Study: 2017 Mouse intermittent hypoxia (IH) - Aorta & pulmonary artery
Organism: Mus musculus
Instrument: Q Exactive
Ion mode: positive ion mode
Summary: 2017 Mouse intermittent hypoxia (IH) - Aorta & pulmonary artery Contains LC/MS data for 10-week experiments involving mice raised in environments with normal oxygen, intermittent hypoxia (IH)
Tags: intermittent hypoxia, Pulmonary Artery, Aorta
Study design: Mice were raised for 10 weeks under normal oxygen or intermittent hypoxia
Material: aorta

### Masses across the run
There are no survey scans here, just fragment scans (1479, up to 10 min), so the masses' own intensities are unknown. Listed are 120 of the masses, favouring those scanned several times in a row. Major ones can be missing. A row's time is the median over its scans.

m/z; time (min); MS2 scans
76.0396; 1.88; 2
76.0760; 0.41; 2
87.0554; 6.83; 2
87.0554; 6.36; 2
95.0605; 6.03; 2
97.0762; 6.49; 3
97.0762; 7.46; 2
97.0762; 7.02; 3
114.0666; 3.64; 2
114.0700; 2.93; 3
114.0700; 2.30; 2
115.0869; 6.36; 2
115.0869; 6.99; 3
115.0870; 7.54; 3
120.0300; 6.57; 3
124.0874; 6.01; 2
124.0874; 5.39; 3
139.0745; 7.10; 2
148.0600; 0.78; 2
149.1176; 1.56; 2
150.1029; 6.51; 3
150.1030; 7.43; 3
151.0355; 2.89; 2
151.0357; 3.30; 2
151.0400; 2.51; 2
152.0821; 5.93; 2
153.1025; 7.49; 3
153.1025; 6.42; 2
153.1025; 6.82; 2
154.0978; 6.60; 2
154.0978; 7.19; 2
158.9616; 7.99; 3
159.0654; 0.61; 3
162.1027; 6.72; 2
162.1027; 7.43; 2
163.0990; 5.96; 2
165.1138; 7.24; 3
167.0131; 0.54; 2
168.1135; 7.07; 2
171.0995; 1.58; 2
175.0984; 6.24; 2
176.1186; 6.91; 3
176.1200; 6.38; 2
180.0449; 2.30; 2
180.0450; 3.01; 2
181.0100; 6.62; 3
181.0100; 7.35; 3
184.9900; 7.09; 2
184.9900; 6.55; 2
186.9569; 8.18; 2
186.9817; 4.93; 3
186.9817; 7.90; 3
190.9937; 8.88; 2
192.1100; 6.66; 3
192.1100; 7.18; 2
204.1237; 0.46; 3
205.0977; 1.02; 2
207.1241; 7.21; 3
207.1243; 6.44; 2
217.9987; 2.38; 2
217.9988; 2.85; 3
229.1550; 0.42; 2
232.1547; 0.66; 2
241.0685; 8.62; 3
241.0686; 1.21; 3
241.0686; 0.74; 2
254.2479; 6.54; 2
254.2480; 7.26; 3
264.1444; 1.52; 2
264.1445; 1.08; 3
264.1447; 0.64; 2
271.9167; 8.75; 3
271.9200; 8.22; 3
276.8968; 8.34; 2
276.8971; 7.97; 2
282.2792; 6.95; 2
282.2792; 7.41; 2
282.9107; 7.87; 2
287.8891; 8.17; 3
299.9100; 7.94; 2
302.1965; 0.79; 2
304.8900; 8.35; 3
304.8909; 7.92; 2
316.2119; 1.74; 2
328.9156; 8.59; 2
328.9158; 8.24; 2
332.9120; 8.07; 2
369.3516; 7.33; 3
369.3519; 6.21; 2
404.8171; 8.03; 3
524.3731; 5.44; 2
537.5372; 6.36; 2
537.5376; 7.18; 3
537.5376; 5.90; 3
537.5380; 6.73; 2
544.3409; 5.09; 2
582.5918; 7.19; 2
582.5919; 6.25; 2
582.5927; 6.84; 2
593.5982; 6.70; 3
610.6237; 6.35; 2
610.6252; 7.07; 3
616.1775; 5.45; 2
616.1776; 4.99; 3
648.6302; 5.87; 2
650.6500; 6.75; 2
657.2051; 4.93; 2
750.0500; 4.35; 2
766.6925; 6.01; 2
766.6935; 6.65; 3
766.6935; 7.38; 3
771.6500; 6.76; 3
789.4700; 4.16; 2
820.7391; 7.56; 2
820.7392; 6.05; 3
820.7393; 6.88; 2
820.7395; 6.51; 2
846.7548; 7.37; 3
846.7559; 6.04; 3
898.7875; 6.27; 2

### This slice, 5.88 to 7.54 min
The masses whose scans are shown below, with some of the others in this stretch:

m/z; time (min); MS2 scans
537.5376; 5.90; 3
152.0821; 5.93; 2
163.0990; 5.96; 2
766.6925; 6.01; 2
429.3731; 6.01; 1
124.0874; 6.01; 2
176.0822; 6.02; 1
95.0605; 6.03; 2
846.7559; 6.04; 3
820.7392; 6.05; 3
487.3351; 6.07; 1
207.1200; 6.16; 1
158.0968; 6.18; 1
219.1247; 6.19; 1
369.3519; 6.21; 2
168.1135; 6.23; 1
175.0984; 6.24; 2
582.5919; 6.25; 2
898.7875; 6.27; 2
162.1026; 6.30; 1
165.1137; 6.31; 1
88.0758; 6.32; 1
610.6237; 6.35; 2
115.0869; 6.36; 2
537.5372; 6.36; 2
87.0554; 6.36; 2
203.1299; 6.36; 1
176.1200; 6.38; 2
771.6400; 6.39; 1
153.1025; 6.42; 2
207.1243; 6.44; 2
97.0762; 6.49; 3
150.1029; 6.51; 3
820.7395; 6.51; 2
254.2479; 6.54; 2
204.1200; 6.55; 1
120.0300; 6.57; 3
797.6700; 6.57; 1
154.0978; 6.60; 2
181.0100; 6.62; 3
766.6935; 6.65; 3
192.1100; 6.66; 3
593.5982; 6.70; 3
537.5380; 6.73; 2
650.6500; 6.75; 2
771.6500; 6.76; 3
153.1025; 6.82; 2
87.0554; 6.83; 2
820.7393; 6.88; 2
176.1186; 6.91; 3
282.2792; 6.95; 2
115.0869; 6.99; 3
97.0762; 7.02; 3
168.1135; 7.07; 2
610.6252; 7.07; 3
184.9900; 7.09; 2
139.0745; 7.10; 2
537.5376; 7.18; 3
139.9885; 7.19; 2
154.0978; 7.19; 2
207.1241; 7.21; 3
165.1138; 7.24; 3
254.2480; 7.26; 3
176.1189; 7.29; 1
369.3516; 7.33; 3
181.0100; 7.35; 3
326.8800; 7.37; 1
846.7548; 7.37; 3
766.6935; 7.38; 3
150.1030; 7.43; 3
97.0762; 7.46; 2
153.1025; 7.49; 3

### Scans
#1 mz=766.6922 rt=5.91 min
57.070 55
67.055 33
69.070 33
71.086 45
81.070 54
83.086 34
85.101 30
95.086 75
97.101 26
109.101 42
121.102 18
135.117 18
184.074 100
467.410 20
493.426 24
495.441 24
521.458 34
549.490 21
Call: Formula only (level 4): ion C47H92NO6+; adduct uncertain.
Assigned peaks:
549.490 = C35H65O4+
521.458 = C33H61O4+
495.441 = C31H59O4+
493.426 = C31H57O4+
467.410 = C29H55O4+
135.117 = C10H15+
121.102 = C9H13+
109.101 = C8H13+
97.101 = C7H13+
95.086 = C7H11+
85.101 = C6H13+
83.086 = C6H11+
81.070 = C6H9+
71.086 = C5H11+
69.070 = C5H9+
67.055 = C5H7+
57.070 = C4H9+

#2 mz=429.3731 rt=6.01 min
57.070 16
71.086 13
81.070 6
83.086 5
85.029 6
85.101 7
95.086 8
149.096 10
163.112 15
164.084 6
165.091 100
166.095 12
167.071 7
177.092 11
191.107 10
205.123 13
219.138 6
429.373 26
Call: Composition C29H49O2+; not identified further. Class: Prenol lipids.
Assigned peaks:
429.373 = C29H49O2+ precursor
219.138 = C14H19O2+
205.123 = C13H17O2+
191.107 = C12H15O2+
177.092 = C11H13O2+
165.091 = C10H13O2+
163.112 = C11H15O+
149.096 = C10H13O+
95.086 = C7H11+
85.101 = C6H13+
85.029 = C4H5O2+
83.086 = C6H11+
81.070 = C6H9+
71.086 = C5H11+
57.070 = C4H9+
Chance of each structure for C29H48O2 [M+H]+:
Cc1c(C)c2c(c(C)c1O)CCC(C)(C=CCC(C)CCCC(C)CCCC(C)C)O2, p=0.26
something else, p=0.74

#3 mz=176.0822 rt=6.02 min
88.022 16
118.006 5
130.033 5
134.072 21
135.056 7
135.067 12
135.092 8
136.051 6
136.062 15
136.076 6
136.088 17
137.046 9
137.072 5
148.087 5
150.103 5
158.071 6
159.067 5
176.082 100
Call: Best ion formula, uncertain: C9H10N3O+.
Assigned peaks:
176.082 = C9H10N3O+ precursor
158.071 = C9H8N3+ loss of H2O
148.087 = C8H10N3+ loss of CO
137.072 = C7H9N2O+ loss of C2HN
136.076 = C8H10NO+ loss of CN2
136.062 = C7H8N2O+•
136.051 = C6H6N3O+ loss of C3H4
135.056 = C7H7N2O+ loss of C2H3N
134.072 = C7H8N3+ loss of C2H2O

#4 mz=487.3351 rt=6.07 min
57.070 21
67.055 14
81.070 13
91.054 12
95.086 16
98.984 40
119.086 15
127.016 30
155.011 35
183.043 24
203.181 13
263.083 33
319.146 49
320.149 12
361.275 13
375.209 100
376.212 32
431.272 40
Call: Mass differences fit C4H8 to 431.272. Small ions: 119.086 C9H11+, 95.086 C7H11+, 91.054 C7H7+, 81.070 C6H9+, 67.055 C5H7+, 57.070 C4H9+.

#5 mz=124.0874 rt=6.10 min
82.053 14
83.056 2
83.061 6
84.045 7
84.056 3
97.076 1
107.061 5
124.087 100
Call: Composition C6H10N3+; not identified further.
Assigned peaks:
124.087 = C6H10N3+ precursor
107.061 = C6H7N2+ loss of NH3
97.076 = C5H9N2+ loss of HCN
84.056 = C3H6N3+ loss of C3H4
83.061 = C4H7N2+ loss of C2H3N

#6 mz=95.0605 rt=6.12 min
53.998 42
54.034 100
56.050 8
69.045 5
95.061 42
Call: Composition C5H7N2+; not identified further.
Assigned peaks:
95.061 = C5H7N2+ precursor
69.045 = C3H5N2+ loss of C2H2
56.050 = C3H6N+ loss of C2HN
54.034 = C3H4N+ loss of C2H3N

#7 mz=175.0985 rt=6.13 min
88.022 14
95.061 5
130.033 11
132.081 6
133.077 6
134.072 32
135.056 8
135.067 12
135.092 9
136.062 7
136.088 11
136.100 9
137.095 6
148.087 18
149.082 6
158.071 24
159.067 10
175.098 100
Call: Best ion formula, uncertain: C9H11N4+.
Assigned peaks:
175.098 = C9H11N4+ precursor
159.067 = C8H7N4+ loss of CH4
158.071 = C9H8N3+ loss of NH3
149.082 = C7H9N4+ loss of C2H2
148.087 = C8H10N3+ loss of HCN
136.088 = C7H10N3+ loss of C2HN
135.092 = C8H11N2+ loss of CN2
135.067 = C6H7N4+ loss of C3H4
134.072 = C7H8N3+ loss of C2H3N
133.077 = C8H9N2+ loss of CH2N2
95.061 = C5H7N2+ loss of C4H4N2

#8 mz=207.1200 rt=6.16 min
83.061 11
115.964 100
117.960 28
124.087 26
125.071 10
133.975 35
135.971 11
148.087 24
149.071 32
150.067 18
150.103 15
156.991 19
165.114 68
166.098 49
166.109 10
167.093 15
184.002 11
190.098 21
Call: Small ions: 83.061 C4H7N2+.

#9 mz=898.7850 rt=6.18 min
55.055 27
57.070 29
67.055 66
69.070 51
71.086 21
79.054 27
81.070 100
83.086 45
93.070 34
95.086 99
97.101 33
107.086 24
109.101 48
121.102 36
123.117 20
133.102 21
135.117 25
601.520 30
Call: [M+NH4]+ of TG 54:5, C57H100O6 (rule-based lipid annotation).
Assigned peaks:
601.520 = C39H69O4+
135.117 = C10H15+
133.102 = C10H13+
123.117 = C9H15+
121.102 = C9H13+
109.101 = C8H13+
107.086 = C8H11+
97.101 = C7H13+
95.086 = C7H11+
93.070 = C7H9+
83.086 = C6H11+
81.070 = C6H9+
79.054 = C6H7+
71.086 = C5H11+
69.070 = C5H9+
67.055 = C5H7+
57.070 = C4H9+
55.055 = C4H7+

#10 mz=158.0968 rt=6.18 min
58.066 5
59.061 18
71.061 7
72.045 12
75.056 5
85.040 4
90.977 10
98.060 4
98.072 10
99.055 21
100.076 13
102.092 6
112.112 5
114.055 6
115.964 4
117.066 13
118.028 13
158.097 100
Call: Unknown.

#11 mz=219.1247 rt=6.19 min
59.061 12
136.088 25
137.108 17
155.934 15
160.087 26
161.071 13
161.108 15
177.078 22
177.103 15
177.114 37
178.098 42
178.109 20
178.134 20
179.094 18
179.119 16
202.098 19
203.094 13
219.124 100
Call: Composition C11H15N4O+; not identified further.
Assigned peaks:
219.124 = C11H15N4O+ precursor
203.094 = C10H11N4O+ loss of CH4
202.098 = C11H12N3O+ loss of NH3
179.119 = C10H15N2O+ loss of CN2
179.094 = C8H11N4O+ loss of C3H4
178.098 = C9H12N3O+ loss of C2H3N
177.103 = C10H13N2O+ loss of CH2N2
177.078 = C8H9N4O+ loss of C3H6
161.108 = C10H13N2+ loss of CH2N2O
161.071 = C9H9N2O+ loss of C2H6N2
160.087 = C9H10N3+ loss of C2H5NO
137.108 = C8H13N2+ loss of C3H2N2O
136.088 = C7H10N3+ loss of C4H5NO
59.061 = C2H7N2+

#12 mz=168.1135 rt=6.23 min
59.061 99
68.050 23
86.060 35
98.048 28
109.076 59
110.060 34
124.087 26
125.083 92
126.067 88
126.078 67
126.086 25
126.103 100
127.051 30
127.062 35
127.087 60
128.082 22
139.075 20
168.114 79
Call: Best ion formula, uncertain: C8H14N3O+.
Assigned peaks:
168.114 = C8H14N3O+ precursor
139.075 = C6H9N3O+•
128.082 = C5H10N3O+ loss of C3H4
127.087 = C6H11N2O+ loss of C2H3N
126.103 = C6H12N3+ loss of C2H2O
126.067 = C5H8N3O+ loss of C3H6
124.087 = C6H10N3+ loss of C2H4O
110.060 = C6H8NO+ loss of C2H6N2
109.076 = C6H9N2+ loss of C2H5NO
86.060 = C4H8NO+ loss of C4H6N2
68.050 = C4H6N+
59.061 = C2H7N2+

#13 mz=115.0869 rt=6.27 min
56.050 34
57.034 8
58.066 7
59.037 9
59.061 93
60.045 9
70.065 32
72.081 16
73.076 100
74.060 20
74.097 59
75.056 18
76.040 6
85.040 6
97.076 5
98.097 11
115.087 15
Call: Likely formula C5H10N2O ([M+H]+, ion C5H11N2O+).
Assigned peaks:
115.087 = C5H11N2O+ precursor
97.076 = C5H9N2+ loss of H2O
85.040 = C3H5N2O+ loss of C2H6
75.056 = C2H7N2O+ loss of C3H4
74.060 = C3H8NO+ loss of C2H3N
73.076 = C3H9N2+ loss of C2H2O
72.081 = C4H10N+ loss of HNCO
70.065 = C4H8N+ loss of CH3NO
60.045 = C2H6NO+ loss of C3H5N
59.061 = C2H7N2+ loss of C3H4O
58.066 = C3H8N+ loss of C2H3NO
57.034 = C3H5O+ loss of C2H6N2
56.050 = C3H6N+ loss of C2H5NO

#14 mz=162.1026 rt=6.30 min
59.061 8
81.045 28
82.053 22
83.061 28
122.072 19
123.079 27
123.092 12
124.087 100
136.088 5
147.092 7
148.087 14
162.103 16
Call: Best ion formula, uncertain: C9H12N3+.
Assigned peaks:
162.103 = C9H12N3+ precursor
148.087 = C8H10N3+ loss of CH2
136.088 = C7H10N3+ loss of C2H2
124.087 = C6H10N3+ loss of C3H2
123.092 = C7H11N2+ loss of C2HN
123.079 = C6H9N3+•
122.072 = C6H8N3+ loss of C3H4
83.061 = C4H7N2+ loss of C5H5N
81.045 = C4H5N2+ loss of C5H7N
59.061 = C2H7N2+

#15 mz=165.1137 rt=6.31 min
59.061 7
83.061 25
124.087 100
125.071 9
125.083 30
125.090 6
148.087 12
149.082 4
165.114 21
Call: Composition C8H13N4+; not identified further.
Assigned peaks:
165.114 = C8H13N4+ precursor
149.082 = C7H9N4+ loss of CH4
148.087 = C8H10N3+ loss of NH3
125.083 = C5H9N4+ loss of C3H4
124.087 = C6H10N3+ loss of C2H3N
83.061 = C4H7N2+ loss of C4H6N2
59.061 = C2H7N2+

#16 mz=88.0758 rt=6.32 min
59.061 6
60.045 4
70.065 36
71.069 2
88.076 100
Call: Likely formula C4H9NO ([M+H]+, ion C4H10NO+).
Assigned peaks:
88.076 = C4H10NO+ precursor
70.065 = C4H8N+ loss of H2O
60.045 = C2H6NO+ loss of C2H4
Chance of each structure for C4H9NO [M+H]+:
4-Aminobutanal, NCCCC=O, p=0.13
something else, p=0.87

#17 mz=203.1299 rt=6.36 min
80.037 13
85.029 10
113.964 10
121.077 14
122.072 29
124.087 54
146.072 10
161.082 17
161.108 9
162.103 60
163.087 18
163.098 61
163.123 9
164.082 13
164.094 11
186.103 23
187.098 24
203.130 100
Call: Composition C11H15N4+; not identified further.
Assigned peaks:
203.130 = C11H15N4+ precursor
187.098 = C10H11N4+ loss of CH4
186.103 = C11H12N3+ loss of NH3
163.123 = C10H15N2+ loss of CN2
163.098 = C8H11N4+ loss of C3H4
162.103 = C9H12N3+ loss of C2H3N
161.108 = C10H13N2+ loss of CH2N2
161.082 = C8H9N4+ loss of C3H6
146.072 = C8H8N3+ loss of C3H7N
124.087 = C6H10N3+ loss of C5H5N
122.072 = C6H8N3+ loss of C5H7N
121.077 = C7H9N2+ loss of C4H6N2
80.037 = C4H4N2+•

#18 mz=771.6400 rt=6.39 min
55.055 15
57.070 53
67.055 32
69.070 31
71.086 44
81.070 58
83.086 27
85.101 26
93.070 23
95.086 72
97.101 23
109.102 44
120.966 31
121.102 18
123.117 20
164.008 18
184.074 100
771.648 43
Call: Small ions: 123.117 C9H15+, 121.102 C9H13+, 109.102 C8H13+, 97.101 C7H13+, 95.086 C7H11+, 93.070 C7H9+, 85.101 C6H13+, 83.086 C6H11+, 81.070 C6H9+, 71.086 C5H11+, 69.070 C5H9+, 67.055 C5H7+, 57.070 C4H9+, 55.055 C4H7+.

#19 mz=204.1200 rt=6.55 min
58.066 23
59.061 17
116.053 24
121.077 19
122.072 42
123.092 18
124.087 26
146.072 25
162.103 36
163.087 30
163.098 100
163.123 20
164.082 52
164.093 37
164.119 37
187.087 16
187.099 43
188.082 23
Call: Unassigned.

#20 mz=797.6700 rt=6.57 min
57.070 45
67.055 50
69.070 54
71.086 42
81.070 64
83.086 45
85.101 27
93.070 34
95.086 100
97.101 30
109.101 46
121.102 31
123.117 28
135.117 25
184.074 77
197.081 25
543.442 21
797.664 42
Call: Small ions: 135.117 C10H15+, 123.117 C9H15+, 121.102 C9H13+, 109.101 C8H13+, 97.101 C7H13+, 95.086 C7H11+, 93.070 C7H9+, 85.101 C6H13+, 83.086 C6H11+, 81.070 C6H9+, 71.086 C5H11+, 69.070 C5H9+, 67.055 C5H7+, 57.070 C4H9+.

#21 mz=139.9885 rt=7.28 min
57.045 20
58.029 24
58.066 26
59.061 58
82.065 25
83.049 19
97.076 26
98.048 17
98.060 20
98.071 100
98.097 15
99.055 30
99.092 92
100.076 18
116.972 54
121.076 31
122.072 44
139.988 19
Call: Not annotated.

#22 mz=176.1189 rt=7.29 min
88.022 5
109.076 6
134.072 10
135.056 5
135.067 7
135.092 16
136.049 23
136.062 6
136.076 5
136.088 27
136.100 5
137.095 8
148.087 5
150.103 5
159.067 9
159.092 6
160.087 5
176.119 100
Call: Best ion formula, uncertain: C10H14N3+.
Assigned peaks:
176.119 = C10H14N3+ precursor
160.087 = C9H10N3+ loss of CH4
159.092 = C10H11N2+ loss of NH3
150.103 = C8H12N3+ loss of C2H2
148.087 = C8H10N3+ loss of C2H4
137.095 = C7H11N3+•
136.100 = C8H12N2+•
136.088 = C7H10N3+ loss of C3H4
135.092 = C8H11N2+ loss of C2H3N
134.072 = C7H8N3+ loss of C3H6
109.076 = C6H9N2+ loss of C4H5N

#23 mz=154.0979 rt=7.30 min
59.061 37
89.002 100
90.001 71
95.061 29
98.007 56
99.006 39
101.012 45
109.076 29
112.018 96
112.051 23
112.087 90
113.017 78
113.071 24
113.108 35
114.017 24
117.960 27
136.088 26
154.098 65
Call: Composition C7H12N3O+; not identified further. Much of the strong signal is not assigned to this ion.

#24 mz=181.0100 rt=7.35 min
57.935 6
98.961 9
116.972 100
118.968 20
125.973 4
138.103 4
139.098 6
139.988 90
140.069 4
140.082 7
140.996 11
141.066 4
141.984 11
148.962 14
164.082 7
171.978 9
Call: No confident match or formula.

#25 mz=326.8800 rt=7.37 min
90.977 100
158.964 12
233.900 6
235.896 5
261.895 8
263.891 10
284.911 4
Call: Likely inorganic or metal-containing ion.

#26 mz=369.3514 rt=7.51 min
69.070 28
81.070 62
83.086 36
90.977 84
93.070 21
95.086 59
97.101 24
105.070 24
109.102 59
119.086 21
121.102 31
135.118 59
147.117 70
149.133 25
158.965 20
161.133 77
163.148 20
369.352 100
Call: Composition C27H45+; not identified further. Class: Steroids and steroid derivatives.
Assigned peaks:
369.352 = C27H45+ precursor
163.148 = C12H19+
161.133 = C12H17+
149.133 = C11H17+
147.117 = C11H15+
135.118 = C10H15+
121.102 = C9H13+
119.086 = C9H11+
109.102 = C8H13+
105.070 = C8H9+
97.101 = C7H13+
95.086 = C7H11+
93.070 = C7H9+
83.086 = C6H11+
81.070 = C6H9+
69.070 = C5H9+

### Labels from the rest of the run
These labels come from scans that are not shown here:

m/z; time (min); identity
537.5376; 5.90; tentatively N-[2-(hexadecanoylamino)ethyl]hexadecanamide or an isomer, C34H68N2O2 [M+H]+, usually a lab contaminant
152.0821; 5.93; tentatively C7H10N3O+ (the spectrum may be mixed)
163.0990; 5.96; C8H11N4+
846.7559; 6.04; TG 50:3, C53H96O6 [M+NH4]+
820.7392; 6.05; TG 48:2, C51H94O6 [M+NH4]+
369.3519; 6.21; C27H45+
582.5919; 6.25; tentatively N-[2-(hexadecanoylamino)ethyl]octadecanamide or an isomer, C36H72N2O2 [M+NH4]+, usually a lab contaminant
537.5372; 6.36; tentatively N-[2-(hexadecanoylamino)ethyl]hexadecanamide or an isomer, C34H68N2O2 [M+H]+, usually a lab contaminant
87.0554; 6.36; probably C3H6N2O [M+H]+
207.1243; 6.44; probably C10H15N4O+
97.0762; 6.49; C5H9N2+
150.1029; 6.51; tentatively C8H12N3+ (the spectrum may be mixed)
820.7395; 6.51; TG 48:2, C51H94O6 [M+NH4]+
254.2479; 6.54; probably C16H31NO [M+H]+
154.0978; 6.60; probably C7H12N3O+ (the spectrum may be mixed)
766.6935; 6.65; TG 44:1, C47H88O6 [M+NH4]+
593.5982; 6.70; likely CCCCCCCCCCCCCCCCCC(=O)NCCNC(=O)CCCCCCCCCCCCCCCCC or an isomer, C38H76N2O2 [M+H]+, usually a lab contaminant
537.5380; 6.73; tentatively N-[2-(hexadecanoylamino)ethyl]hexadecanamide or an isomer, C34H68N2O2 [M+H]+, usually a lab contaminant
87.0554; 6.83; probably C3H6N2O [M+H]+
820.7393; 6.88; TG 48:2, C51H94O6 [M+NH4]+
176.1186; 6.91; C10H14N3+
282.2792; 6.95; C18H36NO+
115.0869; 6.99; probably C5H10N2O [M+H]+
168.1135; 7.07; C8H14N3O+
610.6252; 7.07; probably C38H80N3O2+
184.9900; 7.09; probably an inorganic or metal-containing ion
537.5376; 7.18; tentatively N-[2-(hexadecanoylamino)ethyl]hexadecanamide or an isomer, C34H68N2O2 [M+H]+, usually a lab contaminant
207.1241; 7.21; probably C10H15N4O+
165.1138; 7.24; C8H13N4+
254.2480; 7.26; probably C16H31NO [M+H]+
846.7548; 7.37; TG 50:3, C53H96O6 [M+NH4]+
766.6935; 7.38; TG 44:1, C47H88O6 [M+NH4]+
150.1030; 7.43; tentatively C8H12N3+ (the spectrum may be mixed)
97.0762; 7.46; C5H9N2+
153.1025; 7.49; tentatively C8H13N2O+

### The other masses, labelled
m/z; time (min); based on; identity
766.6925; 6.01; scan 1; C47H92NO6+
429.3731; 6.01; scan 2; C29H49O2+
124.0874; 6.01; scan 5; C6H10N3+
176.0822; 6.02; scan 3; tentatively C9H10N3O+
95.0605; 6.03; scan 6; C5H7N2+
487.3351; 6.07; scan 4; unknown
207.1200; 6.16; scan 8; unknown
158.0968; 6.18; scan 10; unknown
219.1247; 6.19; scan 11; C11H15N4O+
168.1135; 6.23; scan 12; tentatively C8H14N3O+
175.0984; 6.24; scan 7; tentatively C9H11N4+
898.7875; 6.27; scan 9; TG 54:5, C57H100O6 [M+NH4]+
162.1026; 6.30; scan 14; tentatively C9H12N3+
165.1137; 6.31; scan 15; C8H13N4+
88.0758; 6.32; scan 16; probably C4H9NO [M+H]+
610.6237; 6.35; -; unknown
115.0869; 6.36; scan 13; probably C5H10N2O [M+H]+
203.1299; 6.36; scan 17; C11H15N4+
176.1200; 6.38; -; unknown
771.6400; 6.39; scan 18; unknown
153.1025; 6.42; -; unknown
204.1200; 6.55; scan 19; unknown
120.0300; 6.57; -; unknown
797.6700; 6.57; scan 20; unknown
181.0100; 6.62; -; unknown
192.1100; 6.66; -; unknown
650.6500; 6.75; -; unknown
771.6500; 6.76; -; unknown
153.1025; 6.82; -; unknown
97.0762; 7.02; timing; probably [M+H-H2O]+ of the molecule that gives 115.0869 (C5H10N2O)
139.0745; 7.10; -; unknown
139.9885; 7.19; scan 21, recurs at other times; unknown (perhaps background, or a peak's tail)
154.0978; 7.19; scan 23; probably C7H12N3O+ (the spectrum may be mixed)
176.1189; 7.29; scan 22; tentatively C10H14N3+
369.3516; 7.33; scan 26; C27H45+
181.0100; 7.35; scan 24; unknown
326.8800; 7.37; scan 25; probably an inorganic or metal-containing ion

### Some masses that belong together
- At 6.99 min, 2 masses probably come from one molecule, C5H10N2O: 115.0869 [M+H]+ and 97.0762 [M+H-H2O]+.